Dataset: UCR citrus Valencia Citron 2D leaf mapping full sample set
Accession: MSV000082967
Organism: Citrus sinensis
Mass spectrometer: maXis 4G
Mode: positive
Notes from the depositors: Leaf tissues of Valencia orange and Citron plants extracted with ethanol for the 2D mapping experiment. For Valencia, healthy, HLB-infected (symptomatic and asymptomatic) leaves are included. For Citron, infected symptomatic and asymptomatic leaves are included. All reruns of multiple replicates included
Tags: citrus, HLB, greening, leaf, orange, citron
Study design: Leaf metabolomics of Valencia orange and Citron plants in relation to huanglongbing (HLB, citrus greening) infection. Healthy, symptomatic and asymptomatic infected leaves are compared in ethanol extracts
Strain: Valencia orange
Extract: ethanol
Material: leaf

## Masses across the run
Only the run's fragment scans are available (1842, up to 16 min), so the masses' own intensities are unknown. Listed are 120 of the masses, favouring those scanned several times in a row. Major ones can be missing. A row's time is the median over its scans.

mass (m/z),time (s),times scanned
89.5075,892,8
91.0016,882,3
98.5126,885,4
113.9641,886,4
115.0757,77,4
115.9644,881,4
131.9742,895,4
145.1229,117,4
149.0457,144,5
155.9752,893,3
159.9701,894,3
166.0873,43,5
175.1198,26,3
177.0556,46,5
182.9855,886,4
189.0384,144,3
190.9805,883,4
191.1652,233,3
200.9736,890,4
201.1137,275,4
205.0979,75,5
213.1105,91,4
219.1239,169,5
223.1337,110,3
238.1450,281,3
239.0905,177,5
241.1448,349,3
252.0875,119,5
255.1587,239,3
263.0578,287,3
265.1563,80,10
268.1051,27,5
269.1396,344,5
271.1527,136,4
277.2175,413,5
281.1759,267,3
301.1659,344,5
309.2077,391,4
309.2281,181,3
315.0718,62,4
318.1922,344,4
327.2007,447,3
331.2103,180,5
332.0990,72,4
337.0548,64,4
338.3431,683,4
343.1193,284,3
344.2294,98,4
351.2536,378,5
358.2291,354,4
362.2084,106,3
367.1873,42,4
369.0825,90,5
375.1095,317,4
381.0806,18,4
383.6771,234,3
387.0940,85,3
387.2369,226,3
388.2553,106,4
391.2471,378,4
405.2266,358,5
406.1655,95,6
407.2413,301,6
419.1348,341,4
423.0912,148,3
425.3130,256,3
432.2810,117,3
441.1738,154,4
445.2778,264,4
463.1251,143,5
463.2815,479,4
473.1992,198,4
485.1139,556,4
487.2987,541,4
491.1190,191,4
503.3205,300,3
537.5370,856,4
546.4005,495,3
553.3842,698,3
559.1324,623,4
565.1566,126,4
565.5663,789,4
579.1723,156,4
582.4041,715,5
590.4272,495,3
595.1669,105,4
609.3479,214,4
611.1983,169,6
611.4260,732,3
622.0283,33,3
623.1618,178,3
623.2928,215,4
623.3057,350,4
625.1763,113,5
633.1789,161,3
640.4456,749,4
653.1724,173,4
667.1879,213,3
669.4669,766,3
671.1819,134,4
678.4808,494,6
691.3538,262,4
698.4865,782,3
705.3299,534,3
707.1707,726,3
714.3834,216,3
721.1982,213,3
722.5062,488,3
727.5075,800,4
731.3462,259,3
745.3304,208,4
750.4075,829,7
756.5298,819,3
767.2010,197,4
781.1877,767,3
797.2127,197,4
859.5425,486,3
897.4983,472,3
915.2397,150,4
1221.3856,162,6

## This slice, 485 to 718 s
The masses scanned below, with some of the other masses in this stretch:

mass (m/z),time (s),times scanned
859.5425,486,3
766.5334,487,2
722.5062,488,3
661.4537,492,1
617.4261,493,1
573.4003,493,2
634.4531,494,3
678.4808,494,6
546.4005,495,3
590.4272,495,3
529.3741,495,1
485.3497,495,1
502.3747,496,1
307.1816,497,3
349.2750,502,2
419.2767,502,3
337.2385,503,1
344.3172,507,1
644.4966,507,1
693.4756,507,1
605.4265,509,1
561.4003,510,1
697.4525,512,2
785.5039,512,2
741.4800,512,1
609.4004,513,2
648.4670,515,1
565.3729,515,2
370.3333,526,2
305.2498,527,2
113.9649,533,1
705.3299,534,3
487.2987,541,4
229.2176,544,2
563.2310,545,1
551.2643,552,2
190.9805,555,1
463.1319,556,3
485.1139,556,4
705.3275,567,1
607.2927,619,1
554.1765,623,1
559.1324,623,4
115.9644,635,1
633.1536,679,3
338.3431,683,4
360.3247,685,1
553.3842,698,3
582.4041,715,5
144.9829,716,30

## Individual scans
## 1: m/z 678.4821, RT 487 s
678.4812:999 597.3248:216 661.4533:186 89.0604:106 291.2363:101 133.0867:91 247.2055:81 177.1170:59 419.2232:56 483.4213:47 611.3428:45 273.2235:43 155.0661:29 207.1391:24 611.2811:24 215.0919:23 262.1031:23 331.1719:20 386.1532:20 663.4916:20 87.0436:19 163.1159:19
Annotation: C35H68NO11+; most likely C35H64O11 as [M+NH4]+. No structure assigned. (p = 0.75).
Possible structures for C35H64O11 [M+NH4]+ (probability):
  CCCCCCCCCc1ccc(OCCOCCOCCOCCOCCOCCOCCOCCOCCOCCO)cc1 48%
  CCCCCCCCCc1ccccc1OCCOCCOCCOCCOCCOCCOCCOCCOCCOCCO 6%
  none of these 46%
Fragment ions:
  678.4812 precursor
  661.4533 C35H65O11+
  483.4213 C33H55O2+
  331.1719 C23H23O2+
  273.2235 C19H29O+
  247.2055 C17H27O+
  215.0919 C10H15O5+
  207.1391 C13H19O2+
  133.0867 C6H13O3+
  89.0604 C4H9O2+
  87.0436 C4H7O2+

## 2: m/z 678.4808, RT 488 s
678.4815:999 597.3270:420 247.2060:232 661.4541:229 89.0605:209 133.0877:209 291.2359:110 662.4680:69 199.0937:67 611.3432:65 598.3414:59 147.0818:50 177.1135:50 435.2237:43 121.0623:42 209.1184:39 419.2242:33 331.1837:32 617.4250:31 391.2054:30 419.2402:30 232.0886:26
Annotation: C35H68NO11+; most likely C35H64O11 as [M+NH4]+. No structure assigned.

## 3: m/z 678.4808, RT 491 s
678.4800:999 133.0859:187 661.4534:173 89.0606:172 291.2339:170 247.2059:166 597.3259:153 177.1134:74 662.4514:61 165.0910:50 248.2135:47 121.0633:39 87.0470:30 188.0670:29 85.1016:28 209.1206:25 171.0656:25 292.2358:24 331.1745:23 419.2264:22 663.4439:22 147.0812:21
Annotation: Ion formula probably C35H68NO11+. (p = 0.77).
Fragment ions:
  678.4800 precursor
  662.4514 C34H64NO11+
  661.4534 C35H65O11+
  419.2264 C20H35O9+
  331.1745 C16H27O7+
  291.2339 C19H31O2+
  248.2135 C17H28O+•
  247.2059 C17H27O+
  209.1206 C15H15N+•
  177.1134 C8H17O4+
  171.0656 C8H11O4+
  165.0910 C10H13O2+
  147.0812 C10H11O+
  133.0859 C6H13O3+
  89.0606 C4H9O2+
  85.1016 C6H13+

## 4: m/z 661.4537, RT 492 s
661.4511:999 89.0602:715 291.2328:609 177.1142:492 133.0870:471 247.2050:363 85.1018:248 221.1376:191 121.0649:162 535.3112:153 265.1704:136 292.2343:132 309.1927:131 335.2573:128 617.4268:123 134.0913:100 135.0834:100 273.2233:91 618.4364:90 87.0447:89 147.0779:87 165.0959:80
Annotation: Comes out with scan 1, and together they fit one molecule, C35H64O11, as [M+NH4]+ there and [M+H]+ here. [M+H]+ of C35H64O11; a weak lead is CCCCCCCCCc1ccc(OCCOCCOCCOCCOCCOCCOCCOCCOCCOCCO)cc1 or something close to it. (p = 0.50).
Possible structures for C35H64O11 [M+H]+ (probability):
  CCCCCCCCCc1ccc(OCCOCCOCCOCCOCCOCCOCCOCCOCCOCCO)cc1 24%
  CCCCCCCCCc1ccccc1OCCOCCOCCOCCOCCOCCOCCOCCOCCOCCO 6%
  CCCCCCC(C)(C)c1ccc(OCCOCCOCCOCCOCCOCCOCCOCCOCCOCCO)cc1 4%
  none of these 66%
Fragment ions:
  661.4511 precursor
  617.4268 C33H61O10+
  535.3112 C26H47O11+
  335.2573 C21H35O3+
  309.1927 C14H29O7+
  291.2328 C19H31O2+
  273.2233 C19H29O+
  247.2050 C17H27O+
  221.1376 C10H21O5+
  177.1142 C8H17O4+
  133.0870 C6H13O3+
  121.0649 C8H9O+
  89.0602 C4H9O2+
  87.0447 C4H7O2+
  85.1018 C6H13+

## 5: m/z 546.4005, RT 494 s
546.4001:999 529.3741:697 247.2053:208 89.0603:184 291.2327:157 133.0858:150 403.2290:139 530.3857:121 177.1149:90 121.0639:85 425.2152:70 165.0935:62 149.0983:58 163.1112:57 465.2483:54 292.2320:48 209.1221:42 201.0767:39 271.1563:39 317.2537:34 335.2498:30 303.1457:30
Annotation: C29H56NO8+; most likely C29H52O8 as [M+NH4]+. No structure assigned. (p = 0.82).
Possible structures for C29H52O8 [M+NH4]+ (probability):
  CCCCCCC(C)(C)c1ccc(OCCOCCOCCOCCOCCOCCOCCO)cc1 21%
  CCCCCCCCCc1ccc(OCCOCCOCCOCCOCCOCCOCCO)cc1 12%
  none of these 67%
Fragment ions:
  546.4001 precursor
  529.3741 C29H53O8+
  303.1457 C14H23O7+
  291.2327 C19H31O2+
  271.1563 C14H23O5+
  247.2053 C17H27O+
  201.0767 C9H13O5+

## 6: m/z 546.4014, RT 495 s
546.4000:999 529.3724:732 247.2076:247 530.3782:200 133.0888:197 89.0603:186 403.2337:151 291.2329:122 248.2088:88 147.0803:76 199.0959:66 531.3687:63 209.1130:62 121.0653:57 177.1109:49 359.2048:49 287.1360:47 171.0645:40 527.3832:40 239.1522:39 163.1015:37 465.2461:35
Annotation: Ion formula probably C29H56NO8+. (p = 0.75).
Fragment ions:
  546.4000 precursor
  529.3724 C29H53O8+
  403.2337 C20H35O8+
  291.2329 C19H31O2+
  247.2076 C17H27O+
  199.0959 C10H15O4+
  147.0803 C10H11O+
  121.0653 C8H9O+

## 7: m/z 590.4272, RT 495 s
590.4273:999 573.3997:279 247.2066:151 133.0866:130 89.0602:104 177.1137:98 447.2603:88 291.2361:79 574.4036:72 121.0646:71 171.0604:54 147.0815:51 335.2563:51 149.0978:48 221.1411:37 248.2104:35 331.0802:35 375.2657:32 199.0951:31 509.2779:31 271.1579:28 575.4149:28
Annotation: C31H60NO9+; most likely C31H56O9 as [M+NH4]+. No structure assigned. (p = 0.74).
Possible structures for C31H56O9 [M+NH4]+ (probability):
  CCCCCCC(C)(C)c1ccc(OCCOCCOCCOCCOCCOCCOCCOCCO)cc1 19%
  CCCCCCCCCc1ccc(OCCOCCOCCOCCOCCOCCOCCOCCO)cc1 18%
  none of these 63%
Fragment ions:
  590.4273 precursor
  573.3997 C31H57O9+
  447.2603 C22H39O9+
  271.1579 C17H21NO2+•
  247.2066 C17H27O+
  149.0978 C10H13O+
  147.0815 C10H11O+
  121.0646 C8H9O+

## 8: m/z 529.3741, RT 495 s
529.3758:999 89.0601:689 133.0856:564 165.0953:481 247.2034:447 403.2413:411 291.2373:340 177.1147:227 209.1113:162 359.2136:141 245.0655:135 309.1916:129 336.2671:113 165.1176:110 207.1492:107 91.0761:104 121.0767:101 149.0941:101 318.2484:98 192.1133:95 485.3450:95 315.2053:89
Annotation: Elutes with scan 5, and together they fit one molecule, C29H52O8, as [M+NH4]+ there and [M+H]+ here. The ion is then C29H53O8+.

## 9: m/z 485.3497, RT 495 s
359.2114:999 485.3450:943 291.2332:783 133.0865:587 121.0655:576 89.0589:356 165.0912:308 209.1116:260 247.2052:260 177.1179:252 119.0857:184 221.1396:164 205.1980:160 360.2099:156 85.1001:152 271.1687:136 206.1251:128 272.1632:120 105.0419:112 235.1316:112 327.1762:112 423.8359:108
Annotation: No confident formula. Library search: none.

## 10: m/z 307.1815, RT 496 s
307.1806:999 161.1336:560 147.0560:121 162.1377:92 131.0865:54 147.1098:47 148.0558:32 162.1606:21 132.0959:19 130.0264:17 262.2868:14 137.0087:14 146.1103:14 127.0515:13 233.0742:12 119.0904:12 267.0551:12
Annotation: The ion is C20H23N2O+. This scan alone may not settle the call. (p = 0.97).
Fragment ions:
  307.1806 precursor
  161.1336 C12H17+
  147.0560 C8H7N2O+
  131.0865 C10H11+

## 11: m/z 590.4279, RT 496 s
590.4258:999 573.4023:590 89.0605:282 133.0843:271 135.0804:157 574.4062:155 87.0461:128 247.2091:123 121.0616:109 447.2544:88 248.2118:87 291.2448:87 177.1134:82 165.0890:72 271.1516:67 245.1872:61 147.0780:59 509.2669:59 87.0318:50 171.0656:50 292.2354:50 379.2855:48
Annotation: Ion formula probably C31H60NO9+.

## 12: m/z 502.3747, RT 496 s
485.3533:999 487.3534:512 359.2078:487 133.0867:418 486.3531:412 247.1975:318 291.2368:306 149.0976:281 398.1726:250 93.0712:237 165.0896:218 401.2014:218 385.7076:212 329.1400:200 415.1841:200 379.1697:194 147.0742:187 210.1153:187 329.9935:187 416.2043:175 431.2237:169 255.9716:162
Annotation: No confident formula. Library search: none.

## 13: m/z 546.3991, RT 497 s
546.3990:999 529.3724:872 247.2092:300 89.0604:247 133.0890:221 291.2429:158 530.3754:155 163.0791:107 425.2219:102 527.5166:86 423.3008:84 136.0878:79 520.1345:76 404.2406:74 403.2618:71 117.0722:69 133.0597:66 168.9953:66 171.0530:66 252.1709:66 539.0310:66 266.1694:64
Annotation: Ion formula probably C29H56NO8+. This scan alone may not settle the call. (p = 0.73).
Fragment ions:
  546.3990 precursor
  529.3724 C29H53O8+

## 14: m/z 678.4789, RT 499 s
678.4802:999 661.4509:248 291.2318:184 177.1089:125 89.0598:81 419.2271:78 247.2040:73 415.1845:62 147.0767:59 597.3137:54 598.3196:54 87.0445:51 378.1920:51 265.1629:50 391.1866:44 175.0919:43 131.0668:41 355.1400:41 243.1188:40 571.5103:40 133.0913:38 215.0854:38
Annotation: Comes out with scan 4, and the two masses fit one molecule, C35H64O11, as [M+H]+ there and [M+NH4]+ here. That would make the ion C35H68NO11+.

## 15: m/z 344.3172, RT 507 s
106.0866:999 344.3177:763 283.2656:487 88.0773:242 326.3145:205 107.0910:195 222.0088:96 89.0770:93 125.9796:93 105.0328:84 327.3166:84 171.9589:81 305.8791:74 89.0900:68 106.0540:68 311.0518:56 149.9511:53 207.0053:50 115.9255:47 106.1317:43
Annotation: C20H42NO3+; most likely C20H41NO3 as [M+H]+. No structure assigned. This scan alone may not settle the call. (p = 0.72).
Possible structures for C20H41NO3 [M+H]+ (probability):
  N,N-bis(2-hydroxyethyl)hexadecanamide, CCCCCCCCCCCCCCCC(=O)N(CCO)CCO 29%
  none of these 71%
Fragment ions:
  344.3177 precursor
  283.2656 C18H35O2+
  106.0866 C4H12NO2+

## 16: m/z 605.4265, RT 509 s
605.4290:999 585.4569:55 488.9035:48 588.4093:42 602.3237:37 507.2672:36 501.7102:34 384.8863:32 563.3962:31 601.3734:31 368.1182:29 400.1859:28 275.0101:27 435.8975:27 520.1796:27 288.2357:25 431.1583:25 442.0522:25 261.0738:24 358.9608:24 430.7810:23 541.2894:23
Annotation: Ion formula probably C30H62NaO10+. Another ion of the same compound would help confirm this.

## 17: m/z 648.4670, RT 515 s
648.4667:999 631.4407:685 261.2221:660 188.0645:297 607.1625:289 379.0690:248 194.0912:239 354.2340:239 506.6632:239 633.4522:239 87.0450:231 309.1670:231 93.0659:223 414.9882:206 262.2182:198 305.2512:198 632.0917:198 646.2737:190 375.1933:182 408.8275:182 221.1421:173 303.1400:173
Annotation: Ion formula probably C34H66NO10+. This scan alone may not settle the call.

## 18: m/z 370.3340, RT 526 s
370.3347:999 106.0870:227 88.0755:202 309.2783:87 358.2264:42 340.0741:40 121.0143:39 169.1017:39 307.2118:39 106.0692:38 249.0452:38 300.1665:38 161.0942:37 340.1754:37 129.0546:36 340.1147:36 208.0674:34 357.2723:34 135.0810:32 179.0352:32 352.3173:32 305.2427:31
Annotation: Ion formula probably C22H44NO3+.

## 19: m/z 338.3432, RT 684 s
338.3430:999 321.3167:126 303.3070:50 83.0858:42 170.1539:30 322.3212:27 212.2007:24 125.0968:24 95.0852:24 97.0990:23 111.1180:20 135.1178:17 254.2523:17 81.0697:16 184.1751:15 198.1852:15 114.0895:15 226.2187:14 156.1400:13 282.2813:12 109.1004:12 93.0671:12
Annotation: C22H44NO+; most likely C22H43NO as [M+H]+. No structure assigned. (p = 0.96). Class: Fatty Acyls.
Fragment ions:
  338.3430 precursor
  321.3167 C22H41O+
  303.3070 C22H39+
  282.2813 C18H36NO+
  226.2187 C14H28NO+
  212.2007 C13H26NO+
  198.1852 C12H24NO+
  170.1539 C10H20NO+
  156.1400 C9H18NO+
  135.1178 C10H15+
  125.0968 C8H13O+
  111.1180 C8H15+
  95.0852 C7H11+
  83.0858 C6H11+
  81.0697 C6H9+

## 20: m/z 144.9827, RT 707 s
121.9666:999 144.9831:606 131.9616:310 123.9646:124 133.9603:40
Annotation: Reads as inorganic or metal-containing ion. (p = 0.80)

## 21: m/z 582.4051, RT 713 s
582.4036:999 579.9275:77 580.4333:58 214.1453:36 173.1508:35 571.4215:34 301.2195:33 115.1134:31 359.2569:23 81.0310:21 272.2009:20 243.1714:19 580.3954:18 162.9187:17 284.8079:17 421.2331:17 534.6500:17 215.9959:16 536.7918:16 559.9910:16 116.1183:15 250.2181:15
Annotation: No confident formula. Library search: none.

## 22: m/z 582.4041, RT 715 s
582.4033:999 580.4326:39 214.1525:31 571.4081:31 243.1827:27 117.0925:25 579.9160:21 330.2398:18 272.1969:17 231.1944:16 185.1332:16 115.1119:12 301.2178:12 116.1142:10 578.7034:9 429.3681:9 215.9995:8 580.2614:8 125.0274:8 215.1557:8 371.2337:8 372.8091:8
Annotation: No confident formula. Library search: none.

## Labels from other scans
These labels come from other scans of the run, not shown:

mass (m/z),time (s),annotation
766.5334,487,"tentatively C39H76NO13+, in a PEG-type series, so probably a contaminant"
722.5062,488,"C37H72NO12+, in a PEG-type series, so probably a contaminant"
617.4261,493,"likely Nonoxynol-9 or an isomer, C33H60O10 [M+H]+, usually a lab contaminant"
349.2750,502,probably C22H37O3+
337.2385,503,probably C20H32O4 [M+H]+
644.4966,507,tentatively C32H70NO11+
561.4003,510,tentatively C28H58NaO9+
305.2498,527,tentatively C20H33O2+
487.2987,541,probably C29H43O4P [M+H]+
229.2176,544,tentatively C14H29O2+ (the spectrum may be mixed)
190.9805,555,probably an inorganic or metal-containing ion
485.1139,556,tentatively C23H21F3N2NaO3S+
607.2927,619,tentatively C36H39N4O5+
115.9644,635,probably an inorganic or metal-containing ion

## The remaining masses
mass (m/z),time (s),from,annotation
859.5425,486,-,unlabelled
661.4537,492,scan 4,"tentatively CCCCCCCCCc1ccc(OCCOCCOCCOCCOCCOCCOCCOCCOCCOCCO)cc1 or an isomer, C35H64O11 [M+H]+, usually a lab contaminant"
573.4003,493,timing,"probably [M+H]+ of the molecule that gives 590.4272 (C31H56O9), in a PEG-type series, so probably a contaminant"
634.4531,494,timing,"probably [M+NH4]+ of the molecule that gives 617.4261 (likely Nonoxynol-9 or an isomer), usually a lab contaminant"
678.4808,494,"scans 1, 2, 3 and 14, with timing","probably [M+NH4]+ of the molecule that gives 661.4537 (C35H64O11), usually a lab contaminant"
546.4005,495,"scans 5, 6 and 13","probably C29H52O8 [M+NH4]+, in a PEG-type series, so probably a contaminant"
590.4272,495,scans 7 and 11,"probably C31H56O9 [M+NH4]+, in a PEG-type series, so probably a contaminant"
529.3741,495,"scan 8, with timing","probably [M+H]+ of the molecule that gives 546.4005 (C29H52O8), in a PEG-type series, so probably a contaminant"
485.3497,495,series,"probably a PEG-type polymer or detergent, in a series 44.026 Da apart in neutral mass"
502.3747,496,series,"probably a PEG-type polymer or detergent, in a series 44.026 Da apart in neutral mass"
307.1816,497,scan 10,probably C20H23N2O+
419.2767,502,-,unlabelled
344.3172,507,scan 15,probably C20H41NO3 [M+H]+
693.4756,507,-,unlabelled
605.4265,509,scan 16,tentatively C30H62NaO10+
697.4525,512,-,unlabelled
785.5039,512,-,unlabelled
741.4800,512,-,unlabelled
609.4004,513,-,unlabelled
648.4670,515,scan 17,tentatively C34H66NO10+
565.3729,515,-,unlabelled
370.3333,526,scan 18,tentatively C22H44NO3+
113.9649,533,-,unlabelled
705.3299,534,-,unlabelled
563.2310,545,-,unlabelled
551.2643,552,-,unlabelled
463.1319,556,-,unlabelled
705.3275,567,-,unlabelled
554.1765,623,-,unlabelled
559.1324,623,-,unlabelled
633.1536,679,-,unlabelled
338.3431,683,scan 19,probably C22H43NO [M+H]+
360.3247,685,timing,probably [M+Na]+ of the molecule that gives 338.3431 (C22H43NO)
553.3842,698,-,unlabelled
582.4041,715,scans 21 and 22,unlabelled
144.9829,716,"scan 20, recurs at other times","probably an inorganic or metal-containing ion (perhaps background, or a peak's tail)"

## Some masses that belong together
- At 492 s, 2 masses probably come from one molecule, tentatively CCCCCCCCCc1ccc(OCCOCCOCCOCCOCCOCCOCCOCCOCCOCCO)cc1 or an isomer (C35H64O11), usually a lab contaminant: 661.4537 [M+H]+ and 678.4808 [M+NH4]+.
- At 493 s, 2 masses probably come from one molecule, likely Nonoxynol-9 or an isomer (C33H60O10), usually a lab contaminant: 617.4261 [M+H]+ and 634.4531 [M+NH4]+.
- At 495 s, 2 masses probably come from one molecule, C29H52O8, in a PEG-type series, so probably a contaminant: 546.4005 [M+NH4]+ and 529.3741 [M+H]+.
- At 495 s, 2 masses probably come from one molecule, C31H56O9, in a PEG-type series, so probably a contaminant: 590.4272 [M+NH4]+ and 573.4003 [M+H]+.
- At 683 s, 2 masses probably come from one molecule, C22H43NO: 338.3431 [M+H]+ and 360.3247 [M+Na]+.